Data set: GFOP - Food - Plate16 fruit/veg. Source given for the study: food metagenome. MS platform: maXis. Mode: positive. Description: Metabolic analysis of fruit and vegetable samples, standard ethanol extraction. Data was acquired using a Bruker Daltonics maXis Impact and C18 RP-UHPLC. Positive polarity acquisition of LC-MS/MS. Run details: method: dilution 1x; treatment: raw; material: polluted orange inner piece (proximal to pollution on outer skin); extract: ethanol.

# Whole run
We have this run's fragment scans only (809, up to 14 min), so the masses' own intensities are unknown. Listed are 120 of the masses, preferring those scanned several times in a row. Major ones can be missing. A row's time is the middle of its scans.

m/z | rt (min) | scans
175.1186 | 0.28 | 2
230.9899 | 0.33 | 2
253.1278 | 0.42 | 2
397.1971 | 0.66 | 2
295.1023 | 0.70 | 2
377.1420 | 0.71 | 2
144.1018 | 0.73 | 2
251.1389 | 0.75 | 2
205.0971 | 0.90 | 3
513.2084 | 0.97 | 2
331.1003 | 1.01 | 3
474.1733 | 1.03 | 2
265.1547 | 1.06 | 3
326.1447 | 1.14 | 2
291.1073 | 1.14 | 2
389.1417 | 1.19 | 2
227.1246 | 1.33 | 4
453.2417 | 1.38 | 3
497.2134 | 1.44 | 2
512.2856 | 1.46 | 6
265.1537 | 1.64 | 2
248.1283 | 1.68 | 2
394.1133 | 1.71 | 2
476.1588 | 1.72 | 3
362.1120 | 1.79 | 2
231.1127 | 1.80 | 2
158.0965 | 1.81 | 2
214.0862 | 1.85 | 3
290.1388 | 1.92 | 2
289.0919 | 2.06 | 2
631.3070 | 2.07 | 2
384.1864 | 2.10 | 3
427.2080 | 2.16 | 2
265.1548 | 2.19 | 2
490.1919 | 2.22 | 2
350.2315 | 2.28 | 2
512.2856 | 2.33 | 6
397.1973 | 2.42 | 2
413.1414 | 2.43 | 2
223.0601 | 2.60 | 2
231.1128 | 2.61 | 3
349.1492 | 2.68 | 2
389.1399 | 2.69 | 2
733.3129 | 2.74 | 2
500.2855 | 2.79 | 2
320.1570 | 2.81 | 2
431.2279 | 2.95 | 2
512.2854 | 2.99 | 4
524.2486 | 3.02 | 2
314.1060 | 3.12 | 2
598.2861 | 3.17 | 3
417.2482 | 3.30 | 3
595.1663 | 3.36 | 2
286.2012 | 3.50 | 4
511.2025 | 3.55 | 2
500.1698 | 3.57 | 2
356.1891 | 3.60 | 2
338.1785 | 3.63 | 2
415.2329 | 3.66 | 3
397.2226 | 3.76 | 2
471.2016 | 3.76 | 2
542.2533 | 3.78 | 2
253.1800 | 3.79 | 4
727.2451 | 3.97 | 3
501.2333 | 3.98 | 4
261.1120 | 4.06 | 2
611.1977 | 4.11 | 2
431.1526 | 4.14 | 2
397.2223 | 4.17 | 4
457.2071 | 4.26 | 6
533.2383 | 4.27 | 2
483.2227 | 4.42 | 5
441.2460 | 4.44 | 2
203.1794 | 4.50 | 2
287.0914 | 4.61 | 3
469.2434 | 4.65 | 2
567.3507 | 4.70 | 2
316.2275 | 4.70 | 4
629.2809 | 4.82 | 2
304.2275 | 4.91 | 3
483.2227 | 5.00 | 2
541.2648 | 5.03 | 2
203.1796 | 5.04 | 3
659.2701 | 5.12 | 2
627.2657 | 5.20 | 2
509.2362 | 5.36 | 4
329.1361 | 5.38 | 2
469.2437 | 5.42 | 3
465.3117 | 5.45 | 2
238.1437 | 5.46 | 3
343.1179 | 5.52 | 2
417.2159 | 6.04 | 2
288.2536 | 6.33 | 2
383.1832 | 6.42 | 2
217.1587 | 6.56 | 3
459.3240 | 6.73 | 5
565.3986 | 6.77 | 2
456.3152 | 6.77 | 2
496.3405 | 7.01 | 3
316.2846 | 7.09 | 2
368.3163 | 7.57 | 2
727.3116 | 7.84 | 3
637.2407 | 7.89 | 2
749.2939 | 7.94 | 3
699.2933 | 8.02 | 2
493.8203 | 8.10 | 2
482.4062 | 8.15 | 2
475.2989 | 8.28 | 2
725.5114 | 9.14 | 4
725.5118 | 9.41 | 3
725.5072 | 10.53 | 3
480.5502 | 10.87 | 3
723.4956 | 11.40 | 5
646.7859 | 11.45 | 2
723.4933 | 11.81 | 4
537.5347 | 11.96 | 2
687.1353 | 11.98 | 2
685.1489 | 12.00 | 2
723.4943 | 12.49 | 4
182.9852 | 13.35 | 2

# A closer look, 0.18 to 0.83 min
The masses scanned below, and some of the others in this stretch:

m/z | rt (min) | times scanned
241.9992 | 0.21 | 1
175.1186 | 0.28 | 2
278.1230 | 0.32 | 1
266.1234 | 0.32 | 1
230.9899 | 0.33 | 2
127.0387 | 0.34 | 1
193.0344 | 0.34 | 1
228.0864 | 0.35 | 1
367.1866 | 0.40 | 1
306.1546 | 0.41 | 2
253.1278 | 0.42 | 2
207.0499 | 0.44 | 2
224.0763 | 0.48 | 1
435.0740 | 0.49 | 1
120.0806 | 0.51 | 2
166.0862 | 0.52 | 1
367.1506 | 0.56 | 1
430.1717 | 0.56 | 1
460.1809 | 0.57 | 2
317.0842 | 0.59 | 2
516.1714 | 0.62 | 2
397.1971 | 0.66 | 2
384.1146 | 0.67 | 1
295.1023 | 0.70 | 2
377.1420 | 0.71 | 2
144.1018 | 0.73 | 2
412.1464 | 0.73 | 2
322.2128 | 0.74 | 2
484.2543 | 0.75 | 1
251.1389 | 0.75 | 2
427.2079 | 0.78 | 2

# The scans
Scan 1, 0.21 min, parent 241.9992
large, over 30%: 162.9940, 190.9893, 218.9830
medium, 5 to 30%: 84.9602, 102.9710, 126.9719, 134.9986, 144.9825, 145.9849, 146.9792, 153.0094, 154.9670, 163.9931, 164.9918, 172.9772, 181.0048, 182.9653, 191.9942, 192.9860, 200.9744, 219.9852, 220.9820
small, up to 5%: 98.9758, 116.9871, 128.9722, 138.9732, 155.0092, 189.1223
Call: Likely inorganic or metal-containing ion. This scan alone may not settle the call. (p = 0.78)

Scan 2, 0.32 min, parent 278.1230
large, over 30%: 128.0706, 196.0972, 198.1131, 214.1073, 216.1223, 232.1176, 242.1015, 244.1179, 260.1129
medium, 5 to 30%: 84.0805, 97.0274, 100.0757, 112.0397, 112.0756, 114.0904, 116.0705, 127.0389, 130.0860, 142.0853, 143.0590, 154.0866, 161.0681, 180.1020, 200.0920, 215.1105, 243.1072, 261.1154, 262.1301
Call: Ion C11H20NO7+, likely [M+H]+ of C11H19NO7; structure open. (p = 0.97). Likely class: Carboxylic acids and derivatives.
Candidates for C11H19NO7 [M+H]+, with the chance of each: O=C(CN1CCCC1C(=O)O)C(O)C(O)C(O)CO, p=0.25; O=C(O)C1CCCN1CC1(O)OCC(O)C(O)C1O, p=0.12; N-(1-Deoxy-1-fructosyl)proline, O=C(O)C1CCCN1CC1(O)OC(CO)C(O)C1O, p=0.07; O=C(O)C1CCCN1C1C(O)OC(CO)C(O)C1O, p=0.05; something else, p=0.51
Peak assignments: 260.1129 C11H18NO6+ loss of H2O; 242.1015 C11H16NO5+ loss of 2 H2O; 232.1176 C10H18NO5+ loss of CH2O2; 216.1223 C10H18NO4+ loss of CH2O3; 214.1073 C10H16NO4+ loss of CH2O2 + H2O; 200.0920 C9H14NO4+ loss of C2H6O3; 198.1131 C10H16NO3+ loss of CH4O4; 196.0972 C10H14NO3+; 180.1020 C10H14NO2+; 154.0866 C8H12NO2+; 142.0853 C7H12NO2+; 130.0860 C6H12NO2+; 128.0706 C6H10NO2+; 127.0389 C6H7O3+; 116.0705 C5H10NO2+; 114.0904 C6H12NO+; 112.0756 C6H10NO+; 112.0397 C5H6NO2+; 100.0757 C5H10NO+; 97.0274 C5H5O2+; 84.0805 C5H10N+

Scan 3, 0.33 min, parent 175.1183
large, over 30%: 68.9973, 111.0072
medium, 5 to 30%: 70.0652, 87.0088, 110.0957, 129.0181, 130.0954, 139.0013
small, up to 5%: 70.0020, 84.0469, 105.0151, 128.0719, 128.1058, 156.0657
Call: Tentative composition C6H15N4O2+. This scan alone may not settle the call. Some main peaks are unassigned, so the spectrum may be mixed.

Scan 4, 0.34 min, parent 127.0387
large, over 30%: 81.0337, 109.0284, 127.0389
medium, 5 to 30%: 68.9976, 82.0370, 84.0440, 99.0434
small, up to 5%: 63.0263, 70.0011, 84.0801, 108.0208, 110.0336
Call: The ion is C6H7O3+. (p = 1.00).
Peak assignments: 127.0389 precursor; 109.0284 C6H5O2+ loss of H2O; 99.0434 C5H7O2+ loss of CO; 81.0337 C5H5O+ loss of CH2O2; 68.9976 C3HO2+ loss of C3H6O

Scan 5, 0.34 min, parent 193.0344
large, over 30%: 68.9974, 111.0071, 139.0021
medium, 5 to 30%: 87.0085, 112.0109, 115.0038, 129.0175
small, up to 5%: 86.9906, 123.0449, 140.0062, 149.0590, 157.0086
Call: Citric acid, C6H8O7, [M+H]+, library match (level 2). SMILES O=C(O)CC(O)(CC(=O)O)C(=O)O. Compound class: Carboxylic acids and derivatives.
Peak assignments: 129.0175 C5H5O4+ loss of CH2O2 + H2O; 111.0071 C5H3O3+; 87.0085 C3H3O3+; 68.9974 C3HO2+

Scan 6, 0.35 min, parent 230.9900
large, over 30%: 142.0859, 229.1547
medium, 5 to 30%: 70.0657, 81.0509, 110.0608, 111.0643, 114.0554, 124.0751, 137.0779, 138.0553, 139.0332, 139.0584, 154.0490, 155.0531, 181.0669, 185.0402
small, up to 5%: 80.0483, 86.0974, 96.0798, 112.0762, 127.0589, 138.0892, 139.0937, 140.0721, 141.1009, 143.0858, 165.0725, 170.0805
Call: Appears at about the same time as scan 5, and the two masses fit one molecule, C6H8O7, as [M+H]+ there and [M+K]+ here. That would make the ion C6H8KO7+.

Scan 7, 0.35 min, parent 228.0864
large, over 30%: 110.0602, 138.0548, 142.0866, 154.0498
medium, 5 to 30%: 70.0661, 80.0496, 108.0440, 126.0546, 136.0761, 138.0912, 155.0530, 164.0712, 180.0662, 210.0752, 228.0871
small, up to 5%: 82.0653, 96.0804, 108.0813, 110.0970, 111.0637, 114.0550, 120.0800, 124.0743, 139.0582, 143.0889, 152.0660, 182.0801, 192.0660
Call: The ion is C10H14NO5+. (p = 0.99).
Peak assignments: 228.0871 precursor; 210.0752 C10H12NO4+ loss of H2O; 192.0660 C10H10NO3+ loss of 2 H2O; 180.0662 C9H10NO3+ loss of CH4O2; 164.0712 C9H10NO2+ loss of CH2O2 + H2O; 154.0498 C7H8NO3+ loss of C3H6O2; 142.0866 C7H12NO2+ loss of C3H2O3; 138.0912 C8H12NO+ loss of C2H2O4; 138.0548 C7H8NO2+ loss of C3H6O3; 136.0761 C8H10NO+ loss of C2H4O4; 126.0546 C6H8NO2+; 110.0602 C6H8NO+; 108.0440 C6H6NO+; 80.0496 C5H6N+

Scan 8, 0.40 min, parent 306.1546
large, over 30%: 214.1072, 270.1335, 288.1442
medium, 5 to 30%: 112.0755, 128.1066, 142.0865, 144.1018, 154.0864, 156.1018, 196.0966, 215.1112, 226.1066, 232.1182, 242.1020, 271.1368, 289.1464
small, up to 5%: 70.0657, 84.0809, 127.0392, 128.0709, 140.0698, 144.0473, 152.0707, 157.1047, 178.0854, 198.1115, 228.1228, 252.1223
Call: Ion C13H24NO7+, likely [M+H]+ of C13H23NO7; structure open. (p = 0.97). Likely class: Carboxylic acids and derivatives.
Candidates for C13H23NO7 [M+H]+, with the chance of each: CCOC(=O)C1CCCN1CC(=O)C(O)C(O)C(O)CO (in silico), p=0.15; CCOC(=O)C1CCCN1CC1(O)OC(CO)C(O)C1O (in silico), p=0.03; CCOC(=O)C1CCCN1CC1(O)OCC(O)C(O)C1O (in silico), p=0.03; something else, p=0.79
Peak assignments: 288.1442 C13H22NO6+ loss of H2O; 270.1335 C13H20NO5+ loss of 2 H2O; 242.1020 C11H16NO5+; 232.1182 C10H18NO5+ loss of C3H6O2; 228.1228 C11H18NO4+ loss of C2H6O3; 226.1066 C11H16NO4+; 214.1072 C10H16NO4+ loss of C3H8O3; 198.1115 C10H16NO3+; 196.0966 C10H14NO3+; 156.1018 C8H14NO2+; 154.0864 C8H12NO2+; 144.1018 C7H14NO2+; 142.0865 C7H12NO2+; 128.1066 C7H14NO+; 127.0392 C6H7O3+; 112.0755 C6H10NO+

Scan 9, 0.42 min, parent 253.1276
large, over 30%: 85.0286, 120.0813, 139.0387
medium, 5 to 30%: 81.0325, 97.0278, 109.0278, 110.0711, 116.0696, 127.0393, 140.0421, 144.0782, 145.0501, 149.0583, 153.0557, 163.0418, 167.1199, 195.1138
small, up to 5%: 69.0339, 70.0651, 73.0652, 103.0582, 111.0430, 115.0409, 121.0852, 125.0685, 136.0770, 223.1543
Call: Low-mass fragments fit 110.0711 C5H8N3+, 85.0286 C4H5O2+. Formula: undetermined. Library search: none.

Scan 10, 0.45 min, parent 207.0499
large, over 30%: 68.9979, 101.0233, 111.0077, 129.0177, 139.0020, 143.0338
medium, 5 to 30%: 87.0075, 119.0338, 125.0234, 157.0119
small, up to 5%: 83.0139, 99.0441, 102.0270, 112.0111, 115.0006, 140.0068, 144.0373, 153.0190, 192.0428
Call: Ion C7H11O7+, likely [M+H]+ of C7H10O7; structure open. (p = 1.00). Likely class: Carboxylic acids and derivatives.
Candidates for C7H10O7 [M+H]+, with the chance of each: 2-hydroxy-2-(2-methoxy-2-oxoethyl)butanedioic acid, COC(=O)CC(O)(CC(=O)O)C(=O)O, p=0.37; 3-Hydroxy-3-(methoxycarbonyl)pentanedioic acid, COC(=O)C(O)(CC(=O)O)CC(=O)O, p=0.06; something else, p=0.57
Peak assignments: 143.0338 C6H7O4+ loss of CH2O2 + H2O; 129.0177 C5H5O4+ loss of C2H6O3; 125.0234 C6H5O3+; 119.0338 C4H7O4+ loss of C3H4O3; 111.0077 C5H3O3+; 101.0233 C4H5O3+; 87.0075 C3H3O3+; 68.9979 C3HO2+

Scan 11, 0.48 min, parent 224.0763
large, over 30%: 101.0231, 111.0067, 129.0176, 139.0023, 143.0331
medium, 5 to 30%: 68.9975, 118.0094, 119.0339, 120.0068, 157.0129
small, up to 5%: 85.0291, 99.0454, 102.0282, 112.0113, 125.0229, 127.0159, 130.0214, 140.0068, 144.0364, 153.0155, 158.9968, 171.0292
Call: Comes out with scan 10, and the two masses fit one molecule, C7H10O7, as [M+H]+ there and [M+NH4]+ here. That would make the ion C7H14NO7+.
Candidates for C7H10O7 [M+NH4]+, with the chance of each: 3-Hydroxy-3-(methoxycarbonyl)pentanedioic acid, COC(=O)C(O)(CC(=O)O)CC(=O)O, p=0.27; 2-hydroxy-2-(2-methoxy-2-oxoethyl)butanedioic acid, COC(=O)CC(O)(CC(=O)O)C(=O)O, p=0.07; something else, p=0.66
Peak assignments: 157.0129 C6H5O5+; 143.0331 C6H7O4+; 129.0176 C5H5O4+; 119.0339 C4H7O4+; 111.0067 C5H3O3+; 101.0231 C4H5O3+; 68.9975 C3HO2+

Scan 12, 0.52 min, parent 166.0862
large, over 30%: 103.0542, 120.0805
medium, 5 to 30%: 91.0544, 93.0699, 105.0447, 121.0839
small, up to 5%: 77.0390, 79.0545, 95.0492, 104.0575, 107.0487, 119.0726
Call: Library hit: Phenylalanine; C9H11NO2; [M+H]+; OC(=O)C(N)Cc1ccccc1. A positional isomer or stereoisomer could give the same spectrum. Class: Organic acids and derivatives > Carboxylic acids and derivatives.
Peak assignments: 120.0805 C8H10N+ phenylalanine immonium; 103.0542 C8H7+ loss of CH5NO2; 95.0492 C6H7O+ loss of C3H5NO; 93.0699 C7H9+ loss of C2H3NO2; 91.0544 C7H7+ benzyl/tropylium; 79.0545 C6H7+ loss of C3H5NO2

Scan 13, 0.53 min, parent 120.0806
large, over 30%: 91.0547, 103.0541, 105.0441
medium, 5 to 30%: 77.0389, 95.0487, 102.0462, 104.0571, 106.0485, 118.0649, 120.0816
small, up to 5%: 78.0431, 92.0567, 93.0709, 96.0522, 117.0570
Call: The ion is C8H10N+. May be an in-source fragment. (p = 1.00).
Peak assignments: 120.0816 precursor; 103.0541 C8H7+ loss of NH3; 91.0547 C7H7+ loss of CH3N; 77.0389 C6H5+ loss of C2H5N

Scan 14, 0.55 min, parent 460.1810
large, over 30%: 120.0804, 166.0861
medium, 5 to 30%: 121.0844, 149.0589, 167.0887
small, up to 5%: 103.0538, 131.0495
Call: The ion is C20H30NO11+. (p = 1.00). Likely class: Carboxylic acids and derivatives.
Peak assignments: 166.0861 C9H12NO2+; 149.0589 C9H9O2+; 131.0495 C9H7O+; 120.0804 C8H10N+

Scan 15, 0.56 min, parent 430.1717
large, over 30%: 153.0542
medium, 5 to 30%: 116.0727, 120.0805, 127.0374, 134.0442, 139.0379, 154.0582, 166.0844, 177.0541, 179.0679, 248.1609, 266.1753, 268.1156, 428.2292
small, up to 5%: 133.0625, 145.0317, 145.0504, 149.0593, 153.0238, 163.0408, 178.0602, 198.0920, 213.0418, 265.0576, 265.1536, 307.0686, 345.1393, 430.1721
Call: Low-mass fragments fit 153.0542 C8H9O3+, 120.0805 C8H10N+. Commonly read as 120.0805 (phenylalanine immonium), though other structures fit. Formula: undetermined. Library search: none.

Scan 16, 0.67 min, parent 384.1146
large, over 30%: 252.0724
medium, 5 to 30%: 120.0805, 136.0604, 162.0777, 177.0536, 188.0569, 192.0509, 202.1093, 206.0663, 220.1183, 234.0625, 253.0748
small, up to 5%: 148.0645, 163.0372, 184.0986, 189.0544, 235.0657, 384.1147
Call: Tentative: S-N6-succinyladenosine (C14H17N5O8, [M+H]+), O=C(O)CC(Nc1ncnc2c1ncn2C1OC(CO)C(O)C1O)C(=O)O, or a close isomer.
Peak assignments: 384.1147 precursor; 252.0724 C9H10N5O4+; 234.0625 C9H8N5O3+; 188.0569 C8H6N5O+; 162.0777 C7H8N5+; 136.0604 C4H10NO4+

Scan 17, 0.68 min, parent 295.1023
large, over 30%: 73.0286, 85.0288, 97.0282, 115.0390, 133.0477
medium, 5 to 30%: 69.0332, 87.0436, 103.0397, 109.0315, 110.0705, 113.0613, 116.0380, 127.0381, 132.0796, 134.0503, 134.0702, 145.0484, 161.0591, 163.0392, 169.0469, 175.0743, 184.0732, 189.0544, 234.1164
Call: The ion is C11H19O9+. (p = 1.00).
Peak assignments: 163.0392 C9H7O3+; 161.0591 C10H9O2+; 127.0381 C6H7O3+; 115.0390 C5H7O3+; 103.0397 C4H7O3+; 97.0282 C5H5O2+; 87.0436 C4H7O2+; 85.0288 C4H5O2+; 73.0286 C3H5O2+; 69.0332 C4H5O+

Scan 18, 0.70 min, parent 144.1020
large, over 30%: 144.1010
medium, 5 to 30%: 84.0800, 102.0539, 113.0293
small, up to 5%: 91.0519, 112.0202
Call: The ion is C7H14NO2+. (p = 0.99).
Peak assignments: 144.1010 precursor; 102.0539 C4H8NO2+ loss of C3H6; 84.0800 C5H10N+ loss of C2H4O2

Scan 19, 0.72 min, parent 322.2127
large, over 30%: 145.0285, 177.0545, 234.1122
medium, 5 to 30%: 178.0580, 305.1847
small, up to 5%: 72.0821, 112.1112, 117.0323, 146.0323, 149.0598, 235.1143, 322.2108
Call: Ion C17H28N3O3+, likely [M+H]+ of C17H27N3O3; structure open. (p = 0.98).
Candidates for C17H27N3O3 [M+H]+, with the chance of each: COc1cc(C=CC(=O)NCCCCNCCCN)ccc1O, p=0.36; COc1cc(C=CC(=O)NCCCNCCCCN)ccc1O (in silico), p=0.13; something else, p=0.51
Peak assignments: 322.2108 precursor; 305.1847 C17H25N2O3+ loss of NH3; 234.1122 C13H16NO3+ loss of C4H12N2; 177.0545 C10H9O3+; 145.0285 C9H5O2+

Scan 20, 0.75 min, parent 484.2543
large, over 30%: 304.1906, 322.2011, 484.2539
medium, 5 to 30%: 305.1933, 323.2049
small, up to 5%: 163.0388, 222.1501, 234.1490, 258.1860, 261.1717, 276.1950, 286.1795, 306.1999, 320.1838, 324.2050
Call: Ion C24H38NO9+, likely [M+H]+ of C24H37NO9; structure open. (p = 0.90).
Peak assignments: 484.2539 precursor; 322.2011 C18H28NO4+; 304.1906 C18H26NO3+; 286.1795 C18H24NO2+; 276.1950 C17H26NO2+

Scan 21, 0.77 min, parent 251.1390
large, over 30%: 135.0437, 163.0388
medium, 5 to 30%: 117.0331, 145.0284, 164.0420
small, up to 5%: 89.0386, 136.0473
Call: Likely Caffeoyl putrescin, NCCCCNC(=O)C=Cc1ccc(O)c(O)c1 (C13H18N2O3, [M+H]+). (p = 0.88).
Candidates for C13H18N2O3 [M+H]+, with the chance of each: Caffeoyl putrescin, NCCCCNC(=O)C=Cc1ccc(O)c(O)c1, p=0.88; something else, p=0.12
Peak assignments: 163.0388 C9H7O3+ caffeoyl acylium; 135.0437 C8H7O2+; 117.0331 C8H5O+

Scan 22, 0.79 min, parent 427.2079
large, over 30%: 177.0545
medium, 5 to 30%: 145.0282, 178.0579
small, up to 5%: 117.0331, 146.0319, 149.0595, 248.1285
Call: Ion C20H31N2O8+, likely [M+H]+ of C20H30N2O8; structure open. (p = 0.94). Likely class: Cinnamic acids and derivatives.
Candidates for C20H30N2O8 [M+H]+, with the chance of each: COc1cc(C=CC(=O)NCCCCNCC(=O)C(O)C(O)C(O)CO)ccc1O (in silico), p=0.21; something else, p=0.79
Peak assignments: 177.0545 C10H9O3+; 145.0282 C9H5O2+

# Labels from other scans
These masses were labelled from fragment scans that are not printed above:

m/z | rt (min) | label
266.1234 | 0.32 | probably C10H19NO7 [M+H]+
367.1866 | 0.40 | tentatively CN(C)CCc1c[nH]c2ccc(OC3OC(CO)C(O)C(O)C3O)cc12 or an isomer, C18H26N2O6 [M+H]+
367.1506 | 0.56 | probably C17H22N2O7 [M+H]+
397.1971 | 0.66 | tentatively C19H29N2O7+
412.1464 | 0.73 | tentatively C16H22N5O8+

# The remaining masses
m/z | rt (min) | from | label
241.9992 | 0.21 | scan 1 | probably an inorganic or metal-containing ion
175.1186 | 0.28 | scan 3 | tentatively C6H15N4O2+ (the spectrum may be mixed)
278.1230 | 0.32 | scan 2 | probably C11H19NO7 [M+H]+
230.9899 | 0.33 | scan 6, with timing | probably [M+K]+ of the molecule that gives 193.0344 (putatively Citric acid)
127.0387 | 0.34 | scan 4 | C6H7O3+
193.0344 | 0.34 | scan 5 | putatively Citric acid, C6H8O7 [M+H]+
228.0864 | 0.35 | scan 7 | C10H14NO5+
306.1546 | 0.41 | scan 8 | probably C13H23NO7 [M+H]+
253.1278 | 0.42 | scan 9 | unassigned
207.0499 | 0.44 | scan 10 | probably C7H10O7 [M+H]+
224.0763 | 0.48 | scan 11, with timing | probably [M+NH4]+ of the molecule that gives 207.0499 (C7H10O7)
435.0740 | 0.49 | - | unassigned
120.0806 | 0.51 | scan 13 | C8H10N+
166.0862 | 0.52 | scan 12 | putatively Phenylalanine, C9H11NO2 [M+H]+
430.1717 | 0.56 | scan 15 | unassigned
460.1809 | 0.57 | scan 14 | C20H30NO11+
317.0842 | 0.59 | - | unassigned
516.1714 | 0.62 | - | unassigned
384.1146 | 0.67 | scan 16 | tentatively S-N6-succinyladenosine or an isomer, C14H17N5O8 [M+H]+
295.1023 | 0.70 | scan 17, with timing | C11H19O9+, though it may just be [M+2Na-H]+ of the molecule that gives 251.1389 (likely Caffeoyl putrescin)
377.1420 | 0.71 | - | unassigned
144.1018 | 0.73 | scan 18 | C7H14NO2+
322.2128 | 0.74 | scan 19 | probably C17H27N3O3 [M+H]+
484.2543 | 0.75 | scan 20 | probably C24H37NO9 [M+H]+
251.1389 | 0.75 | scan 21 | likely Caffeoyl putrescin, C13H18N2O3 [M+H]+
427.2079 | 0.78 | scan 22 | probably C20H30N2O8 [M+H]+

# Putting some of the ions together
- At 0.34 min, 2 masses probably come from one molecule, putatively Citric acid (C6H8O7): 193.0344 [M+H]+ and 230.9899 [M+K]+.
- At 0.44 min, 2 masses probably come from one molecule, C7H10O7: 207.0499 [M+H]+ and 224.0763 [M+NH4]+.